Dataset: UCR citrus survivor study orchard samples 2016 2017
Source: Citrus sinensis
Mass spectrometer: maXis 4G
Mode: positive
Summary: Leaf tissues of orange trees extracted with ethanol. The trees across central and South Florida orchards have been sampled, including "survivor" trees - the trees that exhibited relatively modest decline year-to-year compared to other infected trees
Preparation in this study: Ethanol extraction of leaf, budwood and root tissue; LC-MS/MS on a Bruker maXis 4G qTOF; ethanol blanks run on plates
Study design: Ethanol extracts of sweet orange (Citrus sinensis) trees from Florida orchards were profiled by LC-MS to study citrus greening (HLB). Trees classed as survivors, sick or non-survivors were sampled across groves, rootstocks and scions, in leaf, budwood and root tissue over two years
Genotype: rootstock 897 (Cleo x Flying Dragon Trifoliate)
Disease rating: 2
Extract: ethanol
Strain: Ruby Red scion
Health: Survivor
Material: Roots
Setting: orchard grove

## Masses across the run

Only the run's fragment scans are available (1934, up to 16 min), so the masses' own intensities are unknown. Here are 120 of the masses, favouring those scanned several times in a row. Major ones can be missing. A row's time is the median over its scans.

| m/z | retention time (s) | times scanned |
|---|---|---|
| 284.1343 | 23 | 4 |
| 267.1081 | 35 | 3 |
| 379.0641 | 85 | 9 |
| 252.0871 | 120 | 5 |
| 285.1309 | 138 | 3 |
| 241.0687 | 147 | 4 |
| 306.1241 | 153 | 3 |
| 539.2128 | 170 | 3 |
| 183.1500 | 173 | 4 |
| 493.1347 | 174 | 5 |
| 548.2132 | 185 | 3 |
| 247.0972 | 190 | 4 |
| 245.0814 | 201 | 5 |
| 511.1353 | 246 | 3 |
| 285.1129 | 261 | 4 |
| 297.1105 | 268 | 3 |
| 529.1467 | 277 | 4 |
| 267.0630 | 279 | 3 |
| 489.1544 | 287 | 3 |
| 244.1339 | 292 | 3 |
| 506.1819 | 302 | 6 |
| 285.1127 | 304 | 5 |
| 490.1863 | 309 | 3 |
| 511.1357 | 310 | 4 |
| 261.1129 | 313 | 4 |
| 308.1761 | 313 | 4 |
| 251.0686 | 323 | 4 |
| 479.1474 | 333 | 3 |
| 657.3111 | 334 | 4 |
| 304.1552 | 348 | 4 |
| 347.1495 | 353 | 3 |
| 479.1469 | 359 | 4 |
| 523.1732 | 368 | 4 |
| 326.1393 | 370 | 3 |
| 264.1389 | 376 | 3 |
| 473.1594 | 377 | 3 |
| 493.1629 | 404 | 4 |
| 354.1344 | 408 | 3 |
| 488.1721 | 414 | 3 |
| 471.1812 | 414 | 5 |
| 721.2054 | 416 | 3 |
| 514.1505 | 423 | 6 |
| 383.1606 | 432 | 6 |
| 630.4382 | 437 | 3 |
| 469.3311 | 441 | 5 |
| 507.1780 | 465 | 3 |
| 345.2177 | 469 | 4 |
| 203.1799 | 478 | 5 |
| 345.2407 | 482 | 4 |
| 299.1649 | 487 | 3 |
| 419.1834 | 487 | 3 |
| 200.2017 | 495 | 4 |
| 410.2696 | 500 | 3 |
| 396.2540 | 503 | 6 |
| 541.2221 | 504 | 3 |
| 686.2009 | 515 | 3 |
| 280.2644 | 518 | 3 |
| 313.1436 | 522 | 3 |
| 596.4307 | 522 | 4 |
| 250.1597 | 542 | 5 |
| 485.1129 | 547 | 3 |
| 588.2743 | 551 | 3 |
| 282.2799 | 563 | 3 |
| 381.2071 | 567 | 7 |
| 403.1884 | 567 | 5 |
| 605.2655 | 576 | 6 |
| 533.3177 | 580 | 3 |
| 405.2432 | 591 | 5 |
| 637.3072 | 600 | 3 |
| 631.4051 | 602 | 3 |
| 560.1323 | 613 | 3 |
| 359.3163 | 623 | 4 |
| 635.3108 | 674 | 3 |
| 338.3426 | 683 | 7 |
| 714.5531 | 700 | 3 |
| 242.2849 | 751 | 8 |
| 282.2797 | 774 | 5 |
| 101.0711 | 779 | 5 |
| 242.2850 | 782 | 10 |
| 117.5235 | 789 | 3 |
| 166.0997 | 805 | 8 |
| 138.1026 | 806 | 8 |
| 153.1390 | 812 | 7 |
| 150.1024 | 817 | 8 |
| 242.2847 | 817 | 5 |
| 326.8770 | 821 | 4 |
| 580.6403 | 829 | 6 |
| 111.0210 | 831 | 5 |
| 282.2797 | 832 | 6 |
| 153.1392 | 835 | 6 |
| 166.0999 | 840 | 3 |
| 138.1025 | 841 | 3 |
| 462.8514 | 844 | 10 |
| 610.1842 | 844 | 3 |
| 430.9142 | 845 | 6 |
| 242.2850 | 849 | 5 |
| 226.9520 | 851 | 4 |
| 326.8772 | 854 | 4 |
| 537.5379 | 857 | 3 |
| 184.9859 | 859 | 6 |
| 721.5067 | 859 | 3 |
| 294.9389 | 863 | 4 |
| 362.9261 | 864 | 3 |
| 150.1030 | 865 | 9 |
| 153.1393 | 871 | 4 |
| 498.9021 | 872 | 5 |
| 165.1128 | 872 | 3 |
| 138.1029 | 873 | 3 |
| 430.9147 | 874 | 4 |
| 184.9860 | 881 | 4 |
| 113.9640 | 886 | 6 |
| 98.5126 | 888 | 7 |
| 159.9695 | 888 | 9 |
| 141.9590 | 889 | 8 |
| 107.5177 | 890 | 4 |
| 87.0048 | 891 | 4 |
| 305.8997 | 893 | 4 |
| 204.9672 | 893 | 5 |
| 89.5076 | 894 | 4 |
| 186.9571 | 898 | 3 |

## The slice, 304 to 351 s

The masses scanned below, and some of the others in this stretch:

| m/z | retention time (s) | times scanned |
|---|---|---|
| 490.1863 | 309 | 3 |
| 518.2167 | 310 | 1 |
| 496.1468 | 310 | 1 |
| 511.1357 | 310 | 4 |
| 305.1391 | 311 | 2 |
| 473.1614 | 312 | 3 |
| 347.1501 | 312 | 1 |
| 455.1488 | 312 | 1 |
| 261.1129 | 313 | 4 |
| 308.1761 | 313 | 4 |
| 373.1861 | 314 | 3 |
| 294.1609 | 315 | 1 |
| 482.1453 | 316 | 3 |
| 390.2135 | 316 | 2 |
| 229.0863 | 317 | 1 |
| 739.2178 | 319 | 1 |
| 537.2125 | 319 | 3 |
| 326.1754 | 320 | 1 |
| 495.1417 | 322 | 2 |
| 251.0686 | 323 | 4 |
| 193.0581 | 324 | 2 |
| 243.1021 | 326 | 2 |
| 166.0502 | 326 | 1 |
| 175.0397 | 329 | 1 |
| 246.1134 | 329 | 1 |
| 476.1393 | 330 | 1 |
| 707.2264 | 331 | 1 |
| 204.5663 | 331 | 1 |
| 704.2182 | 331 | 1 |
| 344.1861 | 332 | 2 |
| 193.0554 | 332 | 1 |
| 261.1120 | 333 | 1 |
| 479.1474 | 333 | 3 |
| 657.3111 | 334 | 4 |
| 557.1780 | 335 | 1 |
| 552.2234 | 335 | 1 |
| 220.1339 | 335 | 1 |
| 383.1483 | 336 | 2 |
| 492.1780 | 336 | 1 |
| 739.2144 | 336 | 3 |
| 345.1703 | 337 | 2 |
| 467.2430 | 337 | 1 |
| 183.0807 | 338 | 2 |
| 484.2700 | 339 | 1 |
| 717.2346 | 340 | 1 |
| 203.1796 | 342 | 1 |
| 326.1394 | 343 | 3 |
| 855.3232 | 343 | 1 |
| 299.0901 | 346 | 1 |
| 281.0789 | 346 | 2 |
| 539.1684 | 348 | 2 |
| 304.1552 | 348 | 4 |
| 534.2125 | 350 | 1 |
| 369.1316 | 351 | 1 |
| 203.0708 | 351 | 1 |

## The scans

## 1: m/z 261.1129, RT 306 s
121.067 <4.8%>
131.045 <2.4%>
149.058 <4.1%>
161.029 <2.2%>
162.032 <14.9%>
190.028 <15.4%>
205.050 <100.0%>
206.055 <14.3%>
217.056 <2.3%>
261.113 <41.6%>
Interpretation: Likely formula C15H16O4 ([M+H]+, ion C15H17O4+). A better scan would help confirm this. Estimated probability 0.79.
Assigned peaks:
205.050 = C11H9O4+ (loss of C4H8)

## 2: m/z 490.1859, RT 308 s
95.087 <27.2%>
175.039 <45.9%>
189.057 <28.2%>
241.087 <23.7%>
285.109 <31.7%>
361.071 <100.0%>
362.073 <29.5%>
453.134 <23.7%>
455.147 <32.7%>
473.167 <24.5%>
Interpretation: Best ion formula, uncertain: C28H28NO7+. Estimated probability 0.63.
Assigned peaks:
95.087 = C7H11+
175.039 = C10H7O3+
241.087 = C15H13O3+
361.071 = C21H13O6+ (loss of C7H15NO)
455.147 = C28H23O6+ (loss of H2O + NH3)

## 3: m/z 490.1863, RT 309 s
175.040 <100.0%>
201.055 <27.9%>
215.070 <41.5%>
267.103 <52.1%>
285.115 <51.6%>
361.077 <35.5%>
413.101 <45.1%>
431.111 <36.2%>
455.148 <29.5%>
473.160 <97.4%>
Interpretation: Ion formula C28H28NO7+; adduct and structure open. Estimated probability 0.99.
Assigned peaks:
175.040 = C10H7O3+
201.055 = C12H9O3+
215.070 = C13H11O3+
267.103 = C17H15O3+
285.115 = C17H17O4+
413.101 = C25H17O6+
431.111 = C25H19O7+ (loss of C3H9N)
455.148 = C28H23O6+ (loss of H2O + NH3)
473.160 = C28H25O7+ (loss of NH3)

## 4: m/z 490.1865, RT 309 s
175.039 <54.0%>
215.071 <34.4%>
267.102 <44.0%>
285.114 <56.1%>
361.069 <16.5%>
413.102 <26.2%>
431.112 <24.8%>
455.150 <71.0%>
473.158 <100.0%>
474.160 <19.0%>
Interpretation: Likely formula C28H24O7 ([M+NH4]+, ion C28H28NO7+). Estimated probability 0.95.
Assigned peaks:
175.039 = C10H7O3+
215.071 = C13H11O3+
267.102 = C17H15O3+
285.114 = C17H17O4+
361.069 = C21H13O6+ (loss of C7H15NO)
413.102 = C25H17O6+
431.112 = C25H19O7+ (loss of C3H9N)
455.150 = C28H23O6+ (loss of H2O + NH3)
473.158 = C28H25O7+ (loss of NH3)

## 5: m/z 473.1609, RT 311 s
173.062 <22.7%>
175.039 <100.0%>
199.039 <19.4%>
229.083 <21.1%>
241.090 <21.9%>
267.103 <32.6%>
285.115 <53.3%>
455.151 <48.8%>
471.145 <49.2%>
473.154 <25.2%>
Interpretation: Appears at about the same time as scan 4, and the two masses fit one molecule, C28H24O7, as [M+NH4]+ there and [M+H]+ here. So this ion is probably C28H25O7+.

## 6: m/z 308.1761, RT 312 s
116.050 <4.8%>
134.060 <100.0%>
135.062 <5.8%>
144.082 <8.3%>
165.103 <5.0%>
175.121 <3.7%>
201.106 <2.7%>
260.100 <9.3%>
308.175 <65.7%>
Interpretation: Likely Evodiamide, CNc1ccccc1C(=O)N(C)CCc1c[nH]c2ccccc12 (C19H21N3O, [M+H]+). Estimated probability 0.74.
Ranked candidates for C19H21N3O [M+H]+:
Evodiamide, CNc1ccccc1C(=O)N(C)CCc1c[nH]c2ccccc12 74%
not listed 26%
Assigned peaks:
116.050 = C8H6N+ (*c1c[nH]c2ccccc12)
134.060 = C8H8NO+ (*C(=O)c1ccccc1NC)
144.082 = C10H10N+ (*CCc1c[nH]c2ccccc12)
165.103 = C9H13N2O+ (*N(C)C(=O)c1ccccc1NC)
308.175 = C19H22N3O+ (precursor)

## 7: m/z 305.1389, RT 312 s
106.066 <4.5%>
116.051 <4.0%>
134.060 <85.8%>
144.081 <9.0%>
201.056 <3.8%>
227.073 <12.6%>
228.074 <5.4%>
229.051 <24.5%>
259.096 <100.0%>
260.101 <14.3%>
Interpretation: Ion formula C17H21O5+; adduct and structure open. A better scan would help confirm this. Much of the strong signal is not assigned to this ion.

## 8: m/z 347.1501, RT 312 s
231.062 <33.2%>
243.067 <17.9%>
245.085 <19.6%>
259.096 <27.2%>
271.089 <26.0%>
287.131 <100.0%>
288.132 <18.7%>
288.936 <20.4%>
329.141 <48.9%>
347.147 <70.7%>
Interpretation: Likely formula C19H22O6 ([M+H]+, ion C19H23O6+). A better scan would help confirm this. Estimated probability 0.75.
Ranked candidates for C19H22O6 [M+H]+:
COc1cc2c(c3oc(=O)c(CCC(=O)O)c(C)c13)CCC(C)(C)O2 15%
not listed 85%
Assigned peaks:
243.067 = C14H11O4+ (loss of C5H12O2)
259.096 = C15H15O4+ (loss of C4H8O2)
287.131 = C17H19O4+ (loss of C2H4O2)
329.141 = C19H21O5+ (loss of H2O)
347.147 = C19H23O6+ (precursor)

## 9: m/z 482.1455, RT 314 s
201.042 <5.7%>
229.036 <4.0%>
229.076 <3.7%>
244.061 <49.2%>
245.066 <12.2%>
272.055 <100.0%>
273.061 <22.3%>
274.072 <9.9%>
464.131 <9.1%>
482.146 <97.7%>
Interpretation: Likely formula C25H23NO9 ([M+H]+, ion C25H24NO9+). Estimated probability 0.94.
Assigned peaks:
229.036 = C9H9O7+
244.061 = C13H10NO4+
272.055 = C14H10NO5+
273.061 = C11H13O8+
274.072 = C14H12NO5+
482.146 = C25H24NO9+ (precursor)

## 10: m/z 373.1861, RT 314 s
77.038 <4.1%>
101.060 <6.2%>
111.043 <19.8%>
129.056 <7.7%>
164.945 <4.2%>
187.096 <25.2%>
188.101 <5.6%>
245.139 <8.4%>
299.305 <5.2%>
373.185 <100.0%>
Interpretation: Ion formula C18H29O8+; adduct and structure open. A better scan would help confirm this. Estimated probability 0.94.
Assigned peaks:
77.038 = C6H5+
101.060 = C5H9O2+
111.043 = C6H7O2+
129.056 = C6H9O3+
187.096 = C9H15O4+ (loss of C9H14O4)
245.139 = C12H21O5+ (loss of C6H8O3)
373.185 = C18H29O8+ (precursor)

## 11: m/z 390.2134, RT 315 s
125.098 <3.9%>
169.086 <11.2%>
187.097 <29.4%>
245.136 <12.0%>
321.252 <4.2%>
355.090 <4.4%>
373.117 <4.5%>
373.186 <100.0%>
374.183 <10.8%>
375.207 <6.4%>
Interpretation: Likely formula C18H28O8 ([M+NH4]+, ion C18H32NO8+). Estimated probability 0.95.
Ranked candidates for C18H28O8 [M+NH4]+:
O=C1CCCCC(=O)OCCCOC(=O)CCCCC(=O)OCCCO1 (in silico) 9%
CC1COC(=O)CCCCC(=O)OC(C)COC(=O)CCCCC(=O)O1 (in silico) 5%
CC1COC(=O)CCCCC(=O)OCC(C)OC(=O)CCCCC(=O)O1 (in silico) 3%
not listed 83%
Assigned peaks:
169.086 = C9H13O3+
187.097 = C9H15O4+
373.186 = C18H29O8+ (loss of NH3)
374.183 = C17H28NO8+ (loss of CH4)

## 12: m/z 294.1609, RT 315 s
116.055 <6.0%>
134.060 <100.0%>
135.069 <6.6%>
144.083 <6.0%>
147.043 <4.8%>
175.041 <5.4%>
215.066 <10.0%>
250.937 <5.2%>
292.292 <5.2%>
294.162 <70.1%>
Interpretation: Best ion formula, uncertain: C18H20N3O+. Estimated probability 0.59.
Ranked candidates for C18H19N3O [M+H]+:
N-[2-(1H-indol-3-yl)ethyl]-2-(methylamino)benzamide, CNc1ccccc1C(=O)NCCc1c[nH]c2ccccc12 19%
not listed 81%
Assigned peaks:
134.060 = C8H8NO+ (loss of C10H12N2)
294.162 = C18H20N3O+ (precursor)

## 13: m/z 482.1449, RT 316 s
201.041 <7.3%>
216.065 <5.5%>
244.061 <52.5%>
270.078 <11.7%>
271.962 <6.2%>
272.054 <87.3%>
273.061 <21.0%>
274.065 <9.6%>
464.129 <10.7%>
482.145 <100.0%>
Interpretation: Likely formula C25H23NO9 ([M+H]+, ion C25H24NO9+). Estimated probability 0.91.
Assigned peaks:
201.041 = C8H9O6+
216.065 = C12H10NO3+
244.061 = C13H10NO4+
270.078 = C15H12NO4+
273.061 = C11H13O8+
482.145 = C25H24NO9+ (precursor)

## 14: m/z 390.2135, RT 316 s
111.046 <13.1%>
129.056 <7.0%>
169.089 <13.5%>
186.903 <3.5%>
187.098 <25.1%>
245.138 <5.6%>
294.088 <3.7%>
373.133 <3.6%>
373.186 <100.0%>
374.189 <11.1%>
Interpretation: Best ion formula, uncertain: C19H28N5O4+. A better scan would help confirm this. Estimated probability 0.79.
Assigned peaks:
129.056 = C6H9O3+
373.186 = C19H25N4O4+ (loss of NH3)

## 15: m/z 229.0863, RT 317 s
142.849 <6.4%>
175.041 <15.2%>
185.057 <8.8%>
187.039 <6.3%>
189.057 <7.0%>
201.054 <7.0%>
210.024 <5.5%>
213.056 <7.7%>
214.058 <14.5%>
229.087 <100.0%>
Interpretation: Ion formula C14H13O3+; adduct and structure open.

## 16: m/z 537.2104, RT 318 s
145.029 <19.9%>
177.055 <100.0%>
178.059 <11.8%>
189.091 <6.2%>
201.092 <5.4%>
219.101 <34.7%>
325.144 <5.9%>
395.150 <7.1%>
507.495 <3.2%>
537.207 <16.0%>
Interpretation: Likely formula C30H32O9 ([M+H]+, ion C30H33O9+). Estimated probability 0.96.
Ranked candidates for C30H32O9 [M+H]+:
9-O-Feruloyllariciresinol, COc1cc(C=CC(=O)OCC2C(Cc3ccc(O)c(OC)c3)COC2c2ccc(O)c(OC)c2)ccc1O 44%
COc1cc(C=CC(=O)OCC2C(CO)Cc3cc(OC)c(O)cc3C2c2ccc(O)c(OC)c2)ccc1O 11%
not listed 45%
Assigned peaks:
145.029 = C9H5O2+
177.055 = C10H9O3+
189.091 = C12H13O2+
201.092 = C13H13O2+
219.101 = C13H15O3+
325.144 = C20H21O4+
395.150 = C23H23O6+ (loss of C7H10O3)

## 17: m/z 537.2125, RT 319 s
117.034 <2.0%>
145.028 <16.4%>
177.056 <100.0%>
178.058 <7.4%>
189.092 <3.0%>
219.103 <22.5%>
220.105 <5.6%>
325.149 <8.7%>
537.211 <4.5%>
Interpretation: Likely formula C30H32O9 ([M+H]+, ion C30H33O9+). Estimated probability 0.97.
Ranked candidates for C30H32O9 [M+H]+:
9-O-Feruloyllariciresinol, COc1cc(C=CC(=O)OCC2C(Cc3ccc(O)c(OC)c3)COC2c2ccc(O)c(OC)c2)ccc1O 44%
COc1cc(C=CC(=O)OCC2C(CO)Cc3cc(OC)c(O)cc3C2c2ccc(O)c(OC)c2)ccc1O 11%
not listed 45%
Assigned peaks:
145.028 = C9H5O2+
177.056 = C10H9O3+
219.103 = C13H15O3+
537.211 = C30H33O9+ (precursor)

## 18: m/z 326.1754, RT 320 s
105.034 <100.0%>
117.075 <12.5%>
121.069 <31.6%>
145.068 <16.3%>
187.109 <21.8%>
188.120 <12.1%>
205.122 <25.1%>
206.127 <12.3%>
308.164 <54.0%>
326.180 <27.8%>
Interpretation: Likely formula C20H23NO3 ([M+H]+, ion C20H24NO3+). A better scan would help confirm this. Estimated probability 0.74.
Assigned peaks:
105.034 = C7H5O+
205.122 = C13H17O2+ (loss of C7H7NO)
308.164 = C20H22NO2+ (loss of H2O)

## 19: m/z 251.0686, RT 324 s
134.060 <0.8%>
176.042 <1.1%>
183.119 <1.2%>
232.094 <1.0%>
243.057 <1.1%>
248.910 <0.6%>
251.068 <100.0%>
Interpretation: Best ion formula, uncertain: C14H12NaO3+. A better scan would help confirm this.

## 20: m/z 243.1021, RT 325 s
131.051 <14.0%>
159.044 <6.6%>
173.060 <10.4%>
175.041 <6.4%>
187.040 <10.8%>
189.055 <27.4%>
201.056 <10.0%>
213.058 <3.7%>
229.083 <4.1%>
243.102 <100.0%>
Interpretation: Ion formula C15H15O3+; adduct and structure open. Estimated probability 1.00. Class: Coumarins and derivatives.
Assigned peaks:
131.051 = C9H7O+ (loss of C6H8O2)
159.044 = C10H7O2+ (loss of C5H8O)
173.060 = C11H9O2+ (loss of C4H6O)
187.040 = C11H7O3+ (loss of C4H8)
189.055 = C11H9O3+ (loss of C4H6)
201.056 = C12H9O3+ (loss of C3H6)
243.102 = C15H15O3+ (precursor)

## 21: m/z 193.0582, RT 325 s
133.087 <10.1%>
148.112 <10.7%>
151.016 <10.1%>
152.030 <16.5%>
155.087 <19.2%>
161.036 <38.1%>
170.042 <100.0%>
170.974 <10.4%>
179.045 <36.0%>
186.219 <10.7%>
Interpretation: Reads as calcium adduct ion (CaC6H17O2S+). Estimated probability 0.65.

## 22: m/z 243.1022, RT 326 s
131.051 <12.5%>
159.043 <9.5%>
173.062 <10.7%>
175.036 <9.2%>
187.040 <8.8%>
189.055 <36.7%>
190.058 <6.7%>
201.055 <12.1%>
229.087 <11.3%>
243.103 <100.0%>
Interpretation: Ion formula C15H15O3+; adduct and structure open. Estimated probability 1.00. Class: Coumarins and derivatives.
Assigned peaks:
131.051 = C9H7O+ (loss of C6H8O2)
159.043 = C10H7O2+ (loss of C5H8O)
187.040 = C11H7O3+ (loss of C4H8)
189.055 = C11H9O3+ (loss of C4H6)
201.055 = C12H9O3+ (loss of C3H6)
229.087 = C14H13O3+ (loss of CH2)
243.103 = C15H15O3+ (precursor)

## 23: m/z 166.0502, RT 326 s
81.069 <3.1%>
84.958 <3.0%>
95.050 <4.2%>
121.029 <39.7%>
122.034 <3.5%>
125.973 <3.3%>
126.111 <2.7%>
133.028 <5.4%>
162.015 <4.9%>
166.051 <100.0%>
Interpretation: Best ion formula, uncertain: C8H8NO3+. A better scan would help confirm this. Estimated probability 0.72.
Assigned peaks:
95.050 = C6H7O+ (loss of C2HNO2)
121.029 = C7H5O2+ (loss of CH3NO)
166.051 = C8H8NO3+ (precursor)

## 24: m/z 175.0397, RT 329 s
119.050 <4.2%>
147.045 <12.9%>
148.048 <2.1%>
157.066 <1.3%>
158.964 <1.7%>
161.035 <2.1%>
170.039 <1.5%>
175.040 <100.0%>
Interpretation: Ion formula C10H7O3+; adduct and structure open. A better scan would help confirm this. Estimated probability 0.95.
Assigned peaks:
119.050 = C8H7O+ (loss of C2O2)
147.045 = C9H7O2+ (loss of CO)
175.040 = C10H7O3+ (precursor)

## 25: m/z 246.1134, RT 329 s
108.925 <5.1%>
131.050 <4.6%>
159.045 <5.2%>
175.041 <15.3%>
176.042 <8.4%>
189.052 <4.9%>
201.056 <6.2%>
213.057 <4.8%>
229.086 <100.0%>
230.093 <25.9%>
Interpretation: Ion formula C14H16NO3+; adduct and structure open. Estimated probability 1.00.
Ranked candidates:
Seselin, CC1(C)C=Cc2c(ccc3ccc(=O)oc23)O1 as [M+NH4]+ 9%
3-amino-2,2-dimethyl-3,4-dihydropyrano[3,2-g]chromen-8-one, CC1(C)Oc2cc3oc(=O)ccc3cc2CC1N as [M+H]+ 8%
2,2-dimethylpyrano[3,2-h]chromen-9-one, CC1(C)C=Cc2ccc3ccc(=O)oc3c2O1 as [M+NH4]+ 4%
angenomalin, C=C(C)C1Cc2c(ccc3ccc(=O)oc23)O1 as [M+NH4]+ 3%
not listed 76%
Assigned peaks:
131.050 = C9H7O+ (loss of C5H9NO2)
159.045 = C10H7O2+ (loss of C4H9NO)
175.041 = C10H7O3+ (loss of C4H9N)
201.056 = C12H9O3+ (loss of C2H7N)
229.086 = C14H13O3+ (loss of NH3)

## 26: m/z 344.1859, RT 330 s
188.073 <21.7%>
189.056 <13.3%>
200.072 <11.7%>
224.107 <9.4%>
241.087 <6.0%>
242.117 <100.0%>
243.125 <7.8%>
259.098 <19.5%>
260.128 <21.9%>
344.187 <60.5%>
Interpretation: Ion formula C20H26NO4+; adduct and structure open. Estimated probability 1.00. Class: Quinolines and derivatives.
Assigned peaks:
188.073 = C11H10NO2+ (loss of C9H16O2)
189.056 = C11H9O3+ (loss of C9H17NO)
200.072 = C12H10NO2+ (loss of C8H16O2)
224.107 = C15H14NO+ (loss of C5H12O3)
241.087 = C15H13O3+ (loss of C5H13NO)
242.117 = C15H16NO2+ (loss of C5H10O2)
259.098 = C15H15O4+ (loss of C5H11N)
260.128 = C15H18NO3+ (loss of C5H8O)
344.187 = C20H26NO4+ (precursor)

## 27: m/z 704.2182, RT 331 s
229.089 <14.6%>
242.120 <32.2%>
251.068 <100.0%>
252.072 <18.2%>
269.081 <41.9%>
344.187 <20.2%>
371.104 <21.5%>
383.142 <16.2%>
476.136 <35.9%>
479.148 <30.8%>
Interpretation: Best ion formula, uncertain: C33H38NO16+. Estimated probability 0.58.
Assigned peaks:
242.120 = C15H16NO2+
269.081 = C16H13O4+
344.187 = C20H26NO4+
383.142 = C29H19O+
476.136 = C26H22NO8+
479.148 = C30H23O6+

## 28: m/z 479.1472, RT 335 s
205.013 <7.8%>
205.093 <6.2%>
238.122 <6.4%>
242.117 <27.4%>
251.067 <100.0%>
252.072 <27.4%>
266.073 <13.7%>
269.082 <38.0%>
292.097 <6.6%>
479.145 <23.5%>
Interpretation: Ion formula C28H24NaO6+; adduct and structure open. A better scan would help confirm this. Estimated probability 0.92.
Assigned peaks:
251.067 = C14H12NaO3+
479.145 = C28H24NaO6+ (precursor)

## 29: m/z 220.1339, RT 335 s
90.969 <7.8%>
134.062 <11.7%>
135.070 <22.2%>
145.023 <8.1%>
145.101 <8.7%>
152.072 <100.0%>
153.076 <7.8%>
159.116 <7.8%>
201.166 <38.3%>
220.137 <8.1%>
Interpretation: Ion formula C13H18NO2+; adduct and structure open. A better scan would help confirm this. Estimated probability 0.93.
Assigned peaks:
145.101 = C11H13+ (loss of C2H5NO2)
152.072 = C8H10NO2+ (loss of C5H8)
159.116 = C12H15+ (loss of CH3NO2)

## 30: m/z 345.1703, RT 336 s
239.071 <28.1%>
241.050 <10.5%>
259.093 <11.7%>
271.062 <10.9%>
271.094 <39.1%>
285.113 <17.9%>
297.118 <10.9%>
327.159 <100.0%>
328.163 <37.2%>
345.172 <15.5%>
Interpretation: Likely formula C20H24O5 ([M+H]+, ion C20H25O5+).

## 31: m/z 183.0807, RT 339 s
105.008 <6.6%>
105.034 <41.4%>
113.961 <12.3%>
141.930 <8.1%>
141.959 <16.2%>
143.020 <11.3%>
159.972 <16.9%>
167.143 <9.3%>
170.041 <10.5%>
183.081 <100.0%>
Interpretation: [M+H]+ of C13H10O; a weak lead is Benzophenone, O=C(c1ccccc1)c1ccccc1 or something close to it.

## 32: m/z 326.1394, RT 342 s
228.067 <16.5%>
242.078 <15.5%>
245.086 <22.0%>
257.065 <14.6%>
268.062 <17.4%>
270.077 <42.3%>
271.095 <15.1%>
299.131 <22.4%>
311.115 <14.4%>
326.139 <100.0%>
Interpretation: Best ion formula, uncertain: C19H20NO4+. Estimated probability 0.63.
Assigned peaks:
228.067 = C13H10NO3+ (loss of C6H10O)
268.062 = C15H10NO4+ (loss of C4H10)
270.077 = C15H12NO4+ (loss of C4H8)
271.095 = C16H15O4+ (loss of C3H5N)
299.131 = C18H19O4+ (loss of HCN)
326.139 = C19H20NO4+ (precursor)

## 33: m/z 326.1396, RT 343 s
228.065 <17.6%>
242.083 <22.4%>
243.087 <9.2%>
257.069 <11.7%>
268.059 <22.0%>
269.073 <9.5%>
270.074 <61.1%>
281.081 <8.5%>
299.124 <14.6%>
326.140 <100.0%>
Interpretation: Best ion formula, uncertain: C19H20NO4+.

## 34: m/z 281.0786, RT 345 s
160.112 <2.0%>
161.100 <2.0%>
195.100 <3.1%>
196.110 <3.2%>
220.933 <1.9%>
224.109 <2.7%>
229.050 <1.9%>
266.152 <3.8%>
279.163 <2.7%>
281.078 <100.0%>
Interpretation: Best ion formula, uncertain: C15H14NaO4+. A better scan would help confirm this.

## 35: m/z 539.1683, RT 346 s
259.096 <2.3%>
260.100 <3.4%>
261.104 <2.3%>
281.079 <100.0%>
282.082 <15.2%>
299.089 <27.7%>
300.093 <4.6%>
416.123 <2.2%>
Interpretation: Ion formula C30H28NaO8+; adduct and structure open. Estimated probability 0.99.
Assigned peaks:
281.079 = C15H14NaO4+
299.089 = C15H16NaO5+

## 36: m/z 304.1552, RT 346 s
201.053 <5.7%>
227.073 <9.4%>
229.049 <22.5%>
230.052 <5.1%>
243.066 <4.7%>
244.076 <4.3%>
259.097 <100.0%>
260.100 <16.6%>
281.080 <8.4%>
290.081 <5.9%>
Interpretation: Best ion formula, uncertain: C17H22NO4+. Estimated probability 0.73.
Assigned peaks:
227.073 = C14H11O3+
259.097 = C15H15O4+ (loss of C2H7N)

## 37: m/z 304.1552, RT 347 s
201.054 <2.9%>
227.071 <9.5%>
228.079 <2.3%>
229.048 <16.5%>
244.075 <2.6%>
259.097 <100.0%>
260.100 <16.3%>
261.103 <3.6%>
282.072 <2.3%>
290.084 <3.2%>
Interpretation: Best ion formula, uncertain: C17H22NO4+. Estimated probability 0.73.
Assigned peaks:
227.071 = C14H11O3+
259.097 = C15H15O4+ (loss of C2H7N)

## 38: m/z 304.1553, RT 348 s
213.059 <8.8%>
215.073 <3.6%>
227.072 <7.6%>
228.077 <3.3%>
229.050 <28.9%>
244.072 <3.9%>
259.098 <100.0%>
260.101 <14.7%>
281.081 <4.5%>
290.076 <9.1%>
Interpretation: Best ion formula, uncertain: C17H22NO4+. Estimated probability 0.73.
Assigned peaks:
227.072 = C14H11O3+
259.098 = C15H15O4+ (loss of C2H7N)

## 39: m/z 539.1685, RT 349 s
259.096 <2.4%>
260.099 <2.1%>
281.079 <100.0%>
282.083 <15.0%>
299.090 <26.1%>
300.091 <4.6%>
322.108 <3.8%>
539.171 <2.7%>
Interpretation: Ion formula C30H28NaO8+; adduct and structure open. Estimated probability 0.99.

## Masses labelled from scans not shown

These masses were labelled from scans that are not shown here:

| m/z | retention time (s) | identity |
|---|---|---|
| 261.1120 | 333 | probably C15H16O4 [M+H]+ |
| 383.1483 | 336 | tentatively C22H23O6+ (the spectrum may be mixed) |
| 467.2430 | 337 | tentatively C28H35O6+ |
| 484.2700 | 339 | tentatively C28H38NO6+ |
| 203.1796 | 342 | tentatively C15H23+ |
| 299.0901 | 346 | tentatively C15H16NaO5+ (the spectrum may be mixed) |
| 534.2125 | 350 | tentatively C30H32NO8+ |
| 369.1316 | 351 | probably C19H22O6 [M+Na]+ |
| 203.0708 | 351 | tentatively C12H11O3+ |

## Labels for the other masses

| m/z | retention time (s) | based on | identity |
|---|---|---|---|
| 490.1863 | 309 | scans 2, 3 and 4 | probably C28H24O7 [M+NH4]+ |
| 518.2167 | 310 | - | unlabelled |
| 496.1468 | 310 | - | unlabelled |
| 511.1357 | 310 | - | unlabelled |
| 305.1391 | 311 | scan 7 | probably C17H21O5+ (the spectrum may be mixed) |
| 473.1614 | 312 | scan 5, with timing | probably [M+H]+ of the molecule that gives 490.1863 (C28H24O7) |
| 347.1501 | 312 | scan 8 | probably C19H22O6 [M+H]+ |
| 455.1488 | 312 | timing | probably [M+H-H2O]+ of the molecule that gives 490.1863 (C28H24O7) |
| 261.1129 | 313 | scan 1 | probably C15H16O4 [M+H]+ |
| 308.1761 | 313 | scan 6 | likely Evodiamide, C19H21N3O [M+H]+ |
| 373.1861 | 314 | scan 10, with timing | probably [M+H]+ of the molecule that gives 390.2135 (C18H28O8) |
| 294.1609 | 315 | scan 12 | tentatively C18H20N3O+ |
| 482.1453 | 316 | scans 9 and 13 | probably C25H23NO9 [M+H]+ |
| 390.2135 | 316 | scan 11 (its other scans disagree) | probably C18H28O8 [M+NH4]+ |
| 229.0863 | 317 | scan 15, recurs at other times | probably C14H13O3+ (perhaps background, or a peak's tail) |
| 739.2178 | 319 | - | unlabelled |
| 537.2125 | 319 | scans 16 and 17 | probably C30H32O9 [M+H]+ |
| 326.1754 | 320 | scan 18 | probably C20H23NO3 [M+H]+ |
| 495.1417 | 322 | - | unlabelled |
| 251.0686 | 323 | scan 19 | tentatively C14H12NaO3+ |
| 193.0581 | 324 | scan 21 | probably a calcium adduct ion |
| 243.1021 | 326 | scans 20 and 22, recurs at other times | C15H15O3+ (perhaps background, or a peak's tail) |
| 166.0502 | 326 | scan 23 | tentatively C8H8NO3+ |
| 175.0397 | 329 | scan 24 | probably C10H7O3+ |
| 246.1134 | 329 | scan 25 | C14H16NO3+ |
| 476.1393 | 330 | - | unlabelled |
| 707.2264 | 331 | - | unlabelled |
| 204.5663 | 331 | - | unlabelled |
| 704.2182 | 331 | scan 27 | tentatively C33H38NO16+ |
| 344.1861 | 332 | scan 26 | C20H26NO4+ |
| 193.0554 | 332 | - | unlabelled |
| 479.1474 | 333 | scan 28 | probably C28H24NaO6+ |
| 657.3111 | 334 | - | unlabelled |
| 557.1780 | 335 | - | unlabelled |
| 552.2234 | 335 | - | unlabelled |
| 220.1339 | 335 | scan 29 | probably C13H18NO2+ |
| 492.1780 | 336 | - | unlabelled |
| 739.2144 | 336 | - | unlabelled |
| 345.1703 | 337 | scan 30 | probably C20H24O5 [M+H]+ |
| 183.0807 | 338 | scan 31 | tentatively Benzophenone or an isomer, C13H10O [M+H]+, usually a lab contaminant |
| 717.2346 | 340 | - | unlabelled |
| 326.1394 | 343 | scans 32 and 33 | tentatively C19H20NO4+ |
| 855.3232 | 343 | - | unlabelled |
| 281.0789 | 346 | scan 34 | tentatively C15H14NaO4+ |
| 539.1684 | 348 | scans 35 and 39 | C30H28NaO8+ |
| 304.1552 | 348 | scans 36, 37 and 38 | tentatively C17H22NO4+ |

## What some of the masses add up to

- At 309 s, 3 masses probably come from one molecule, C28H24O7: 490.1863 [M+NH4]+, 473.1614 [M+H]+ and 455.1488 [M+H-H2O]+.
- At 316 s, 2 masses probably come from one molecule, C18H28O8: 390.2135 [M+NH4]+ and 373.1861 [M+H]+.